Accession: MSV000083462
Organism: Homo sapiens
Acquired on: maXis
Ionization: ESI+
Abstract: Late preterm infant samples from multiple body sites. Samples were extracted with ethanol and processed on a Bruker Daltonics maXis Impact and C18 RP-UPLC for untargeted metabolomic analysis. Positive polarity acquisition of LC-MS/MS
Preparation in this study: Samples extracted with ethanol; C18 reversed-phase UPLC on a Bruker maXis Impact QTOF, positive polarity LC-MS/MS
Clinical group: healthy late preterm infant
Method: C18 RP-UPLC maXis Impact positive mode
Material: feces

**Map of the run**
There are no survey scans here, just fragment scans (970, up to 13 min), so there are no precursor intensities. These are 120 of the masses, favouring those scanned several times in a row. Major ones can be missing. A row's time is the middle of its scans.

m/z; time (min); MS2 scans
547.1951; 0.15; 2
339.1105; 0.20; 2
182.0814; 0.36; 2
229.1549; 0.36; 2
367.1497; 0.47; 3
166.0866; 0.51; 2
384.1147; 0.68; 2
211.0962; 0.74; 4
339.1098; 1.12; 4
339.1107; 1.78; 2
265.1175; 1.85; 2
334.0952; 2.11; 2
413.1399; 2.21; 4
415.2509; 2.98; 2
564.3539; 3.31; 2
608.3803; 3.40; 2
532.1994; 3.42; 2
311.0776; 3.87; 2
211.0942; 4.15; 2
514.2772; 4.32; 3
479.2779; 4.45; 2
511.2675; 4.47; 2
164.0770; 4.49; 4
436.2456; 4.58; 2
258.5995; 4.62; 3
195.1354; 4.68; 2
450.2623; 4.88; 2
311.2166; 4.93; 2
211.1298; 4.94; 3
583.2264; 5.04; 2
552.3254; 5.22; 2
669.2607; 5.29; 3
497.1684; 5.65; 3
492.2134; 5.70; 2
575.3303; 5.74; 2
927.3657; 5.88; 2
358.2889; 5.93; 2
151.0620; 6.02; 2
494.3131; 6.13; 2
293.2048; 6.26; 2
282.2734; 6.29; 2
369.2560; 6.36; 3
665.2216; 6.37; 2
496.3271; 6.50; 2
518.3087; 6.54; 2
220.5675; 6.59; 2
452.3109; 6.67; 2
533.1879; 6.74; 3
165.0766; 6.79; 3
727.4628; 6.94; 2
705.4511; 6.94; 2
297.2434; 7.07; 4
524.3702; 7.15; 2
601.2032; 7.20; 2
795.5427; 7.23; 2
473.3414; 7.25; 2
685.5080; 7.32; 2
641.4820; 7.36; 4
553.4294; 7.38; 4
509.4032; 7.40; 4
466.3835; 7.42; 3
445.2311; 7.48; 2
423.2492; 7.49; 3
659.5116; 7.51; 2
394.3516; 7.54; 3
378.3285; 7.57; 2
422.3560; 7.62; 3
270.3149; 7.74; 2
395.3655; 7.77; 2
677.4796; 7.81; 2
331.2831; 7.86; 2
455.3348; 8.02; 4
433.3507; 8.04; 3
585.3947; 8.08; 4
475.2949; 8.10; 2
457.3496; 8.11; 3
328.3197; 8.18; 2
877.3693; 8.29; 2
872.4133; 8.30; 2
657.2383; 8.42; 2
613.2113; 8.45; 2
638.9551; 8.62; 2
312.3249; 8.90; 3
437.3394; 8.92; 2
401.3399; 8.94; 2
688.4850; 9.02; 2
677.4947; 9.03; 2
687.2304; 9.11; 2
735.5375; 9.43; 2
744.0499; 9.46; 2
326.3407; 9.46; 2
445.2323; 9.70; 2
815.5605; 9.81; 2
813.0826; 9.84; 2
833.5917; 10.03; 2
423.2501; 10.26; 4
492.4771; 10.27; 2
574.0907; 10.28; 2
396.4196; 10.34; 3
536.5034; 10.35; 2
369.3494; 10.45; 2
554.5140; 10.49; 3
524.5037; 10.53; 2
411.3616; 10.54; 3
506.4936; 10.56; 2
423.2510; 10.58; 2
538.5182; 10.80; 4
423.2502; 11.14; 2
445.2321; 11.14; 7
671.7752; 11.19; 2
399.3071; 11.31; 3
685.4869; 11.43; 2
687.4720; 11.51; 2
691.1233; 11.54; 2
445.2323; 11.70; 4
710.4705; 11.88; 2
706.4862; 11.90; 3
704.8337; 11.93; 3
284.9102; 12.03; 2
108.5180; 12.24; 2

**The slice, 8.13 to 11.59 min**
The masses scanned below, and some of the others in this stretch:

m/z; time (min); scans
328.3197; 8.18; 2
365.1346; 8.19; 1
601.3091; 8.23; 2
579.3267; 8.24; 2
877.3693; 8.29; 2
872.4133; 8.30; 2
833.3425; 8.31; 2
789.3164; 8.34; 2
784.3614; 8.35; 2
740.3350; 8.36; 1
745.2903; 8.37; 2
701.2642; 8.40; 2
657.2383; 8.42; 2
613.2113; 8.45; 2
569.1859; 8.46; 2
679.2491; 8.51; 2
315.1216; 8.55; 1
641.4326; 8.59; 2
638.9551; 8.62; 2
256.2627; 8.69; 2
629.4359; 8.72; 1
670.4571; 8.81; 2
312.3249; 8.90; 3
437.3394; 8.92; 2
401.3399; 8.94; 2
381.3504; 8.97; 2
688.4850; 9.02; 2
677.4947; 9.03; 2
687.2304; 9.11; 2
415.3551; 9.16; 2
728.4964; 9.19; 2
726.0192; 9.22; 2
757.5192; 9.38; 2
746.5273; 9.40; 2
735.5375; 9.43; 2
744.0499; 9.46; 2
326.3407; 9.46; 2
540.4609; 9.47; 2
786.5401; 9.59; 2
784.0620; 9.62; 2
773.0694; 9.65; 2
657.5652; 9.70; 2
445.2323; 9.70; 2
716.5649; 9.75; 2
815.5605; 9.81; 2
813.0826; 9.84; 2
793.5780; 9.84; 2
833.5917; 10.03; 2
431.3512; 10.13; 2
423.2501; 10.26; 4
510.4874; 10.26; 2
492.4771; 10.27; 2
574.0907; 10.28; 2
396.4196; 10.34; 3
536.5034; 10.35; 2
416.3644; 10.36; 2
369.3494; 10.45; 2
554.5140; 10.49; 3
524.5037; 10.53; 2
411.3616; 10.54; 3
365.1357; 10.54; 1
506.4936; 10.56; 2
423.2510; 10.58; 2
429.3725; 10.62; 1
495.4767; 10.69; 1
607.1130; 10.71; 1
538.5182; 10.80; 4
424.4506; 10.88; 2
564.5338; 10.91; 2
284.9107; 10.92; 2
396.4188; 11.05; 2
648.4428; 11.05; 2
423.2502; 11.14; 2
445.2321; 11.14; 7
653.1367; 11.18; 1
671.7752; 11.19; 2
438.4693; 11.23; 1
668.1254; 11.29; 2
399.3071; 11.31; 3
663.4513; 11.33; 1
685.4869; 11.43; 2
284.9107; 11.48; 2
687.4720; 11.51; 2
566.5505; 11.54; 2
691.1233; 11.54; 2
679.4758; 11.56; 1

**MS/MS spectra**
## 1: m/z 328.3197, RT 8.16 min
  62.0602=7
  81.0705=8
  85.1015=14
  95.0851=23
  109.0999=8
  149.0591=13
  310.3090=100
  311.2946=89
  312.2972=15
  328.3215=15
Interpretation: Tentatively NAE 18:0, CCCCCCCCCCCCCCCCCC(=O)NCCO or a related isomer (C20H41NO2, [M+H]+). (p = 0.65).
Assigned peaks: m/z 328.3215 C20H42NO2+ precursor | m/z 311.2946 C20H39O2+ (NH3 lost) | m/z 310.3090 C20H40NO+ (H2O lost) | m/z 109.0999 C8H13+ | m/z 95.0851 C7H11+ | m/z 85.1015 C6H13+ | m/z 81.0705 C6H9+ | m/z 62.0602 C2H8NO+
Structure candidates for C20H41NO2 [M+H]+, most likely first: NAE 18:0, CCCCCCCCCCCCCCCCCC(=O)NCCO: 37% | other: 63%

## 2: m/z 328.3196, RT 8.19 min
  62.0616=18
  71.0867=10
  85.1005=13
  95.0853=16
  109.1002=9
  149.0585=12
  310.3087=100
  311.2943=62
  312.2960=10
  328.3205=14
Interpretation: Likely NAE 18:0, CCCCCCCCCCCCCCCCCC(=O)NCCO or a close isomer (C20H41NO2, [M+H]+). (p = 0.78).
Assigned peaks: m/z 328.3205 C20H42NO2+ precursor | m/z 311.2943 C20H39O2+ (NH3 lost) | m/z 310.3087 C20H40NO+ (H2O lost) | m/z 109.1002 C8H13+ | m/z 95.0853 C7H11+ | m/z 85.1005 C6H13+ | m/z 71.0867 C5H11+ | m/z 62.0616 C2H8NO+

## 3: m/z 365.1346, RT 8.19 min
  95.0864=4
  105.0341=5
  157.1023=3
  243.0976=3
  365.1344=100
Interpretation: Likely formula C20H22O5 ([M+Na]+, ion C20H22NaO5+). (p = 0.77).
Assigned peaks: m/z 365.1344 C20H22NaO5+ precursor | m/z 243.0976 C13H16NaO3+ (C7H6O2 lost) | m/z 157.1023 C12H13+ | m/z 105.0341 C7H5O+ | m/z 95.0864 C7H11+
Structure candidates for C20H22O5 [M+Na]+, most likely first: CC(=O)OC1(C)C(OC(=O)c2ccccc2)CCCC2=CC(=O)CC21: 10% | other: 90%

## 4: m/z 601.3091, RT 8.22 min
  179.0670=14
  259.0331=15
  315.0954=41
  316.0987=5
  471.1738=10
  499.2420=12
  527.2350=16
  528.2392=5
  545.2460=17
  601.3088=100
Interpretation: Likely formula C28H51O10P ([M+Na]+, ion C28H51NaO10P+). (p = 0.85).
Assigned peaks: m/z 601.3088 C28H51NaO10P+ precursor | m/z 545.2460 C24H43NaO10P+ (C4H8 lost) | m/z 527.2350 C24H41NaO9P+ (C4H10O lost) | m/z 471.1738 C20H33NaO9P+ (C8H18O lost) | m/z 179.0670 C8H12NaO3+

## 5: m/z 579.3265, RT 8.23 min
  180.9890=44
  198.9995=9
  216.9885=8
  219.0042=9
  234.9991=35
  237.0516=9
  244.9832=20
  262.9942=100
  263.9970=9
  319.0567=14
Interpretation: Appears at about the same time as scan 4, and the two masses fit one molecule, C28H51O10P, as [M+Na]+ there and [M+H]+ here. The ion is then C28H52O10P+.
Assigned peaks: m/z 262.9942 C8H8O8P+ | m/z 244.9832 C8H6O7P+ | m/z 237.0516 C8H14O6P+ | m/z 234.9991 C7H8O7P+ | m/z 219.0042 C7H8O6P+ | m/z 216.9885 C7H6O6P+ | m/z 198.9995 C4H8O7P+ | m/z 180.9890 C4H6O6P+

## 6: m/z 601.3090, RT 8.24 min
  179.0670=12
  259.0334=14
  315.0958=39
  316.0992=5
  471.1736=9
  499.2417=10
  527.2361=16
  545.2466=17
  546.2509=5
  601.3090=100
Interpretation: Likely formula C28H51O10P ([M+Na]+, ion C28H51NaO10P+). (p = 0.85).
Assigned peaks: m/z 601.3090 C28H51NaO10P+ precursor | m/z 545.2466 C24H43NaO10P+ (C4H8 lost) | m/z 527.2361 C24H41NaO9P+ (C4H10O lost) | m/z 471.1736 C20H33NaO9P+ (C8H18O lost) | m/z 179.0670 C8H12NaO3+

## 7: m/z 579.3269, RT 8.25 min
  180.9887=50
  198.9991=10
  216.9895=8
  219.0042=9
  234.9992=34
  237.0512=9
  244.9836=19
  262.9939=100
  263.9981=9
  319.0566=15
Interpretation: Comes out with scan 4, and together they fit one molecule, C28H51O10P, as [M+Na]+ there and [M+H]+ here. The ion is then C28H52O10P+.
Assigned peaks: m/z 262.9939 C8H8O8P+ | m/z 244.9836 C8H6O7P+ | m/z 237.0512 C8H14O6P+ | m/z 234.9992 C7H8O7P+ | m/z 219.0042 C7H8O6P+ | m/z 216.9895 C7H6O6P+ | m/z 198.9991 C4H8O7P+ | m/z 180.9887 C4H6O6P+

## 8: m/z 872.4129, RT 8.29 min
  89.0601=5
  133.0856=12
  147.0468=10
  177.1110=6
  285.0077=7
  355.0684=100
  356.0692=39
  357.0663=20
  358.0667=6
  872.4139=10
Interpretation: Likely siloxane background ion. (p = 0.95)

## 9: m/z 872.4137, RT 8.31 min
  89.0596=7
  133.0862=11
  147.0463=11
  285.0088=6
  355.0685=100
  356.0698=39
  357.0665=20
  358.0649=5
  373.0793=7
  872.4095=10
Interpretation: Likely siloxane background ion. (p = 0.95)

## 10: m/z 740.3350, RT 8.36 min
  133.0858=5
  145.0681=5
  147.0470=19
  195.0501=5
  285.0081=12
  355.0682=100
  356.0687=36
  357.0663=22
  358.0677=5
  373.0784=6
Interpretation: Likely siloxane background ion. (p = 0.95)

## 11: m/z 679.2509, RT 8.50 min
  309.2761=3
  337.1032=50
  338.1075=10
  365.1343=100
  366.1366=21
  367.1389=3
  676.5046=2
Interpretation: Candidate ion formulas, none certain: C40H39O10+ 0.13. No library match.

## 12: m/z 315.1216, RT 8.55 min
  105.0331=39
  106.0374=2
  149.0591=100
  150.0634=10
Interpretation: Likely Diethylene glycol dibenzoate, O=C(OCCOCCOC(=O)c1ccccc1)c1ccccc1 or a close isomer (C18H18O5, [M+H]+). (p = 0.89).
Assigned peaks: m/z 149.0591 C9H9O2+ (C9H10O3 lost) | m/z 105.0331 C7H5O+
Structure candidates for C18H18O5 [M+H]+, most likely first: Diethylene glycol dibenzoate, O=C(OCCOCCOC(=O)c1ccccc1)c1ccccc1: 42% | other: 58%

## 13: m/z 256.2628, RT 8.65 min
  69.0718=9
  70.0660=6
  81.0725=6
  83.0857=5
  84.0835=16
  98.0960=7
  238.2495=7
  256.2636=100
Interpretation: Ion formula C16H34NO+; adduct and structure open. A better scan would help confirm this.

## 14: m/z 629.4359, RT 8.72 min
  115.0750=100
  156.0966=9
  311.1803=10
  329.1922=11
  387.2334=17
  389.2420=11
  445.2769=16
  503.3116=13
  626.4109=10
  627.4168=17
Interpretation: Best ion formula, uncertain: C36H62NaO7+. A better scan would help confirm this. (p = 0.70).
Assigned peaks: m/z 115.0750 C6H11O2+

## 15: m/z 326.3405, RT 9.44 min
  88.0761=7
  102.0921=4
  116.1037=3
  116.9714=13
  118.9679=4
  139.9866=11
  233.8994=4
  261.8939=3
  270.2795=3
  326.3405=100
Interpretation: Best ion formula, uncertain: C21H44NO+. A better scan would help confirm this.

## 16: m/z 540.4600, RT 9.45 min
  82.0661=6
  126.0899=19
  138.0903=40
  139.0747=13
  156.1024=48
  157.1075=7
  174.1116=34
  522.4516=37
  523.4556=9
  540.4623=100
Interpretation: Probably Cer 32:2;O4, C32H61NO5, as [M+H]+. (p = 0.86).
Assigned peaks: m/z 540.4623 C32H62NO5+ precursor | m/z 522.4516 C32H60NO4+ (H2O lost) | m/z 174.1116 C8H16NO3+ | m/z 156.1024 C8H14NO2+ | m/z 139.0747 C8H11O2+ | m/z 138.0903 C8H12NO+ | m/z 126.0899 C7H12NO+ | m/z 82.0661 C5H8N+

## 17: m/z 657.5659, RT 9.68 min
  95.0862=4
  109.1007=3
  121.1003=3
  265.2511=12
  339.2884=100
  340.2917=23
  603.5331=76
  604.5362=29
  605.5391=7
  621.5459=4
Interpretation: Best ion formula, uncertain: C39H77O7+.
Assigned peaks: m/z 603.5331 C39H71O4+ (3 H2O lost) | m/z 339.2884 C21H39O3+ | m/z 265.2511 C18H33O+

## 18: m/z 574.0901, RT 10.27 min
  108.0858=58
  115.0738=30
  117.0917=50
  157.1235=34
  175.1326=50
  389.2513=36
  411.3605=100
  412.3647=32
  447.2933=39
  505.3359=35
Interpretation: By mass alone: 157.1235 C9H17O2+. No formula scored well. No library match.

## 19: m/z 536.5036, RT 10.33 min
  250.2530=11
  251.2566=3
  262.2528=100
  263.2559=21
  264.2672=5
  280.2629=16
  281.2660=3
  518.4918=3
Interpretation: Tentatively the lipid Cer 34:2;O2 (C34H65NO3, [M+H]+). (p = 0.54).
Assigned peaks: m/z 280.2629 C18H34NO+ | m/z 264.2672 C18H34N+ | m/z 262.2528 C18H32N+ | m/z 250.2530 C17H32N+

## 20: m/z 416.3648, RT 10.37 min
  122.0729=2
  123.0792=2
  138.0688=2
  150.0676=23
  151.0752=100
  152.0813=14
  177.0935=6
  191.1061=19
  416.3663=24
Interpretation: Candidate ion formulas, none certain: C26H46N3O+ 0.12. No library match.

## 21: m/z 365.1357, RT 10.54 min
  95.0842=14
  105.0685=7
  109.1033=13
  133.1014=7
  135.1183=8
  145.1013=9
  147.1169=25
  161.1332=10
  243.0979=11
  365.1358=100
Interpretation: Best ion formula, uncertain: C20H22NaO5+. (p = 0.71).
Assigned peaks: m/z 365.1358 C20H22NaO5+ precursor | m/z 243.0979 C13H16NaO3+ (C7H6O2 lost) | m/z 161.1332 C12H17+ | m/z 147.1169 C11H15+ | m/z 145.1013 C11H13+ | m/z 135.1183 C10H15+ | m/z 133.1014 C10H13+
Structure candidates for C20H22O5 [M+Na]+, most likely first: Di(propylene glycol) dibenzoate, CC(COCC(C)OC(=O)c1ccccc1)OC(=O)c1ccccc1: 13% | (5-benzoyloxy-3-hydroxy-3-methylpentyl) benzoate, CC(O)(CCOC(=O)c1ccccc1)CCOC(=O)c1ccccc1: 4% | other: 83%

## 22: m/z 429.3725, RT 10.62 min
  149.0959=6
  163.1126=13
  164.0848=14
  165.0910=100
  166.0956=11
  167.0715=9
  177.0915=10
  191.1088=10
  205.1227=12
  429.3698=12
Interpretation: Likely formula C29H48O2 ([M+H]+, ion C29H49O2+). (p = 0.71).
Assigned peaks: m/z 429.3698 C29H49O2+ precursor | m/z 205.1227 C13H17O2+ | m/z 177.0915 C11H13O2+ | m/z 165.0910 C10H13O2+ | m/z 163.1126 C11H15O+ | m/z 149.0959 C10H13O+

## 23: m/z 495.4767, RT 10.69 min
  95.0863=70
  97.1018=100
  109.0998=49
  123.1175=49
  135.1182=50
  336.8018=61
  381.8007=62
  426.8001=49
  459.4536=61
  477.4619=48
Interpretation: Tentatively the lipid FA 32:1;O (C32H62O3, [M+H]+). (p = 0.56).
Assigned peaks: m/z 477.4619 C32H61O2+ (H2O lost) | m/z 459.4536 C32H59O+ (2 H2O lost) | m/z 135.1182 C10H15+ | m/z 123.1175 C9H15+ | m/z 109.0998 C8H13+ | m/z 97.1018 C7H13+ | m/z 95.0863 C7H11+

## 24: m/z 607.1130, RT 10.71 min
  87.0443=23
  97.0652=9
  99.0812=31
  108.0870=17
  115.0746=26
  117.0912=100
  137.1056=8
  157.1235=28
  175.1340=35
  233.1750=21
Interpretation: By mass alone: 157.1235 C9H17O2+, 87.0443 C4H7O2+. No formula scored well. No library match.

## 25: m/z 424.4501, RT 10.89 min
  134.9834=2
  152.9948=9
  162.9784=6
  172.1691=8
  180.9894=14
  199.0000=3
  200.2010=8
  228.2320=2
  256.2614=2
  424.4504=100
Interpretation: Ion formula C28H58NO+; adduct and structure open. A better scan would help confirm this.

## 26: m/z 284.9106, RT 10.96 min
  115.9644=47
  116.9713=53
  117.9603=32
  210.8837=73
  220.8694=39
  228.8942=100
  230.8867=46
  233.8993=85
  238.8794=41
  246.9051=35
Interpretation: Likely inorganic or metal-containing ion. (p = 0.80)

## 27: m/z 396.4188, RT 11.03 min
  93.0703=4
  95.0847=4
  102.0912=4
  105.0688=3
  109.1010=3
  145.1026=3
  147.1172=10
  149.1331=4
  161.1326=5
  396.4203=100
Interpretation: Likely formula C26H53NO ([M+H]+, ion C26H54NO+).

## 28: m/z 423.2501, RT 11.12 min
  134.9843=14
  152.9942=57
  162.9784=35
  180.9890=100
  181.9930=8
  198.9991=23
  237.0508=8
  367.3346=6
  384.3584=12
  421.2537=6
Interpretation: [M+H]+ of C20H39O7P; best candidate, uncertain: dibutyl 2-dibutoxyphosphorylbutanedioate, CCCCOC(=O)CC(C(=O)OCCCC)P(=O)(OCCCC)OCCCC. A better scan would help confirm this. (p = 0.58).
Assigned peaks: m/z 237.0508 C8H14O6P+ (C12H26O lost) | m/z 198.9991 C4H8O7P+ | m/z 180.9890 C4H6O6P+ | m/z 162.9784 C4H4O5P+ | m/z 152.9942 C3H6O5P+ | m/z 134.9843 C3H4O4P+
Structure candidates for C20H39O7P [M+H]+, most likely first: dibutyl 2-dibutoxyphosphorylbutanedioate, CCCCOC(=O)CC(C(=O)OCCCC)P(=O)(OCCCC)OCCCC: 58% | other: 42%

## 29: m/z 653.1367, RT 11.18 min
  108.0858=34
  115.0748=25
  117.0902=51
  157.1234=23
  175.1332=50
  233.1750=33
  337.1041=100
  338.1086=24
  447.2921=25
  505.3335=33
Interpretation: By mass alone: 157.1234 C9H17O2+. No formula scored well. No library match.

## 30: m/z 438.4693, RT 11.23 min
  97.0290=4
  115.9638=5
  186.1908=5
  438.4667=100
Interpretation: Best ion formula, uncertain: C29H60NO+. A better scan would help confirm this.

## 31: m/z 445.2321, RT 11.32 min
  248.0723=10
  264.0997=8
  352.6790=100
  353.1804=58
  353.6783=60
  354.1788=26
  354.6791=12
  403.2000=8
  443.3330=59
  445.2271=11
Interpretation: Appears at about the same time as scan 28, and the two masses fit one molecule, C20H39O7P, as [M+H]+ there and [M+Na]+ here. The ion is then C20H39NaO7P+.

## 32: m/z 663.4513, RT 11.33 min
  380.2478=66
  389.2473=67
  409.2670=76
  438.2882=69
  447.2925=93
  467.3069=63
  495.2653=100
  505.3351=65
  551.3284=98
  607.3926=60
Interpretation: Ion formula C42H64O4P+; adduct and structure open. A better scan would help confirm this.

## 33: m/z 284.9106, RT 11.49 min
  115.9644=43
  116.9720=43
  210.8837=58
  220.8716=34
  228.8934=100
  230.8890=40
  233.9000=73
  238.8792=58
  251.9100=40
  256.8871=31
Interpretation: Likely inorganic or metal-containing ion. (p = 0.80)

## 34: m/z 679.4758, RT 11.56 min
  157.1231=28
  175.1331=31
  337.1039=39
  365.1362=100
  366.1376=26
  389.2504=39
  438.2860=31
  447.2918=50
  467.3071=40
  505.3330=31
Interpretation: No formula scored well. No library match.

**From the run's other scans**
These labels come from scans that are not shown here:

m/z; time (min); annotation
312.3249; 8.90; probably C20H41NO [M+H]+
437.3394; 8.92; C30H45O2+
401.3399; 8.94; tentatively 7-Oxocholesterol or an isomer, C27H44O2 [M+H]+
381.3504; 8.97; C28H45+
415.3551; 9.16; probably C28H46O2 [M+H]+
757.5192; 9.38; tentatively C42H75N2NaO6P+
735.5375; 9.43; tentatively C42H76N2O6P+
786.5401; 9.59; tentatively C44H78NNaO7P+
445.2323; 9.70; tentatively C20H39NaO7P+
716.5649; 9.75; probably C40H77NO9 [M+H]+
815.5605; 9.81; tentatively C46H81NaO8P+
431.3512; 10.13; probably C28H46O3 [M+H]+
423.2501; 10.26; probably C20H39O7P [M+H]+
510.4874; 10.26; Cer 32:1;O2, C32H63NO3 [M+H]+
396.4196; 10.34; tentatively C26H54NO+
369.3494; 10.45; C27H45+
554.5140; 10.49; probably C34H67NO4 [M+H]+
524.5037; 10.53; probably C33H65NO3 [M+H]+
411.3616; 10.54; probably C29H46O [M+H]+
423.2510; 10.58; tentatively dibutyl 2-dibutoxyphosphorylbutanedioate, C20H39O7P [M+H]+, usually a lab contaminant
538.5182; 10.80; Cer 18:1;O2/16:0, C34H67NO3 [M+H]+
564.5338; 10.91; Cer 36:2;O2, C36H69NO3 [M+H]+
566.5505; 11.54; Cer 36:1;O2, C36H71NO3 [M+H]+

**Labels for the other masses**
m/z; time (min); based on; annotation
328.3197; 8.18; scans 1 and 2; likely NAE 18:0 or an isomer, C20H41NO2 [M+H]+
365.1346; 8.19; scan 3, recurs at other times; probably C20H22O5 [M+Na]+ (perhaps background, or a peak's tail)
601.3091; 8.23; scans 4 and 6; probably C28H51O10P [M+Na]+
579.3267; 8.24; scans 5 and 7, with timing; probably [M+H]+ of the molecule that gives 601.3091 (C28H51O10P)
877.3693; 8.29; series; likely an ethoxylated polymer, in a series with steps of C2H4O
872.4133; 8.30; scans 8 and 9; probably a siloxane background ion, in a PEG-type series, so probably a contaminant
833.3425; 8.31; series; likely an ethoxylated polymer, in a series with steps of C2H4O
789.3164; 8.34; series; likely an ethoxylated polymer, in a series with steps of C2H4O
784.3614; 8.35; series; likely an ethoxylated polymer, in a series with steps of C2H4O
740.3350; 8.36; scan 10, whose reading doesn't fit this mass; likely an ethoxylated polymer, in a series with steps of C2H4O
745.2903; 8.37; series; likely an ethoxylated polymer, in a series with steps of C2H4O
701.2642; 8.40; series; likely an ethoxylated polymer, in a series with steps of C2H4O
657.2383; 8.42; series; likely an ethoxylated polymer, in a series with steps of C2H4O
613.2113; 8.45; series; likely an ethoxylated polymer, in a series with steps of C2H4O
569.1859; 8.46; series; likely an ethoxylated polymer, in a series with steps of C2H4O
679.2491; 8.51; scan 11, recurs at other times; unknown (perhaps background, or a peak's tail)
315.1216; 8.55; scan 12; likely Diethylene glycol dibenzoate or an isomer, C18H18O5 [M+H]+, usually a lab contaminant
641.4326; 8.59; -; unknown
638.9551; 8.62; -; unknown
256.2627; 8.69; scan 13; probably C16H34NO+
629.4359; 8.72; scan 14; tentatively C36H62NaO7+
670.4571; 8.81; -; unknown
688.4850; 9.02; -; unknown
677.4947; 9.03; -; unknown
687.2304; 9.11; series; likely an ethoxylated polymer, in a series with steps of C2H4O
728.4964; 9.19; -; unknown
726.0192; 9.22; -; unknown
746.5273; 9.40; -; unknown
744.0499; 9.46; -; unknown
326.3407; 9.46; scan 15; tentatively C21H44NO+
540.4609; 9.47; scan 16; likely Cer 32:2;O4, C32H61NO5 [M+H]+
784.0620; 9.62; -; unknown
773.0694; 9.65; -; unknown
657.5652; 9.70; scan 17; tentatively C39H77O7+
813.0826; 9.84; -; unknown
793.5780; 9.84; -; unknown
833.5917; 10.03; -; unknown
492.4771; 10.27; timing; probably [M+H-H2O]+ of the molecule that gives 510.4874 (Cer 32:1;O2)
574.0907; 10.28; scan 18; unknown
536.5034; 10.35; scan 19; tentatively Cer 34:2;O2, C34H65NO3 [M+H]+
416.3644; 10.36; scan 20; unknown
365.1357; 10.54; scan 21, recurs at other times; tentatively C20H22NaO5+ (perhaps background, or a peak's tail)
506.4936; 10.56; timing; probably [M+H-H2O]+ of the molecule that gives 524.5037 (C33H65NO3)
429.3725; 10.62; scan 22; probably C29H48O2 [M+H]+
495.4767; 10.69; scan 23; tentatively FA 32:1;O, C32H62O3 [M+H]+
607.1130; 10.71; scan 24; unknown
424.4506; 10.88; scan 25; probably C28H58NO+
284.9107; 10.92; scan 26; probably an inorganic or metal-containing ion
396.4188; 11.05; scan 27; probably C26H53NO [M+H]+
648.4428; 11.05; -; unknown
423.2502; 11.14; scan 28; tentatively dibutyl 2-dibutoxyphosphorylbutanedioate, C20H39O7P [M+H]+, usually a lab contaminant
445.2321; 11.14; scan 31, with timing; probably [M+Na]+ of the molecule that gives 423.2502 (tentatively dibutyl 2-dibutoxyphosphorylbutanedioate), usually a lab contaminant
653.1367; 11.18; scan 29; unknown
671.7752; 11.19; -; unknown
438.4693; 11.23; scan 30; tentatively C29H60NO+
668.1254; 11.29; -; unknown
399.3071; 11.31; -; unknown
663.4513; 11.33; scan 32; probably C42H64O4P+
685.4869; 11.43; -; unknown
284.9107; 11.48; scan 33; probably an inorganic or metal-containing ion
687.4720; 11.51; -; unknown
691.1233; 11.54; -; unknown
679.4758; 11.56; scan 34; unknown

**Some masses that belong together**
- At 8.23 min, 2 masses probably come from one molecule, C28H51O10P: 601.3091 [M+Na]+ and 579.3267 [M+H]+.
- At 10.26 min, 2 masses probably come from one molecule, Cer 32:1;O2 (C32H63NO3): 510.4874 [M+H]+ and 492.4771 [M+H-H2O]+.
- At 10.53 min, 2 masses probably come from one molecule, C33H65NO3: 524.5037 [M+H]+ and 506.4936 [M+H-H2O]+.
- At 11.14 min, 2 masses probably come from one molecule, tentatively dibutyl 2-dibutoxyphosphorylbutanedioate (C20H39O7P), usually a lab contaminant: 423.2502 [M+H]+ and 445.2321 [M+Na]+.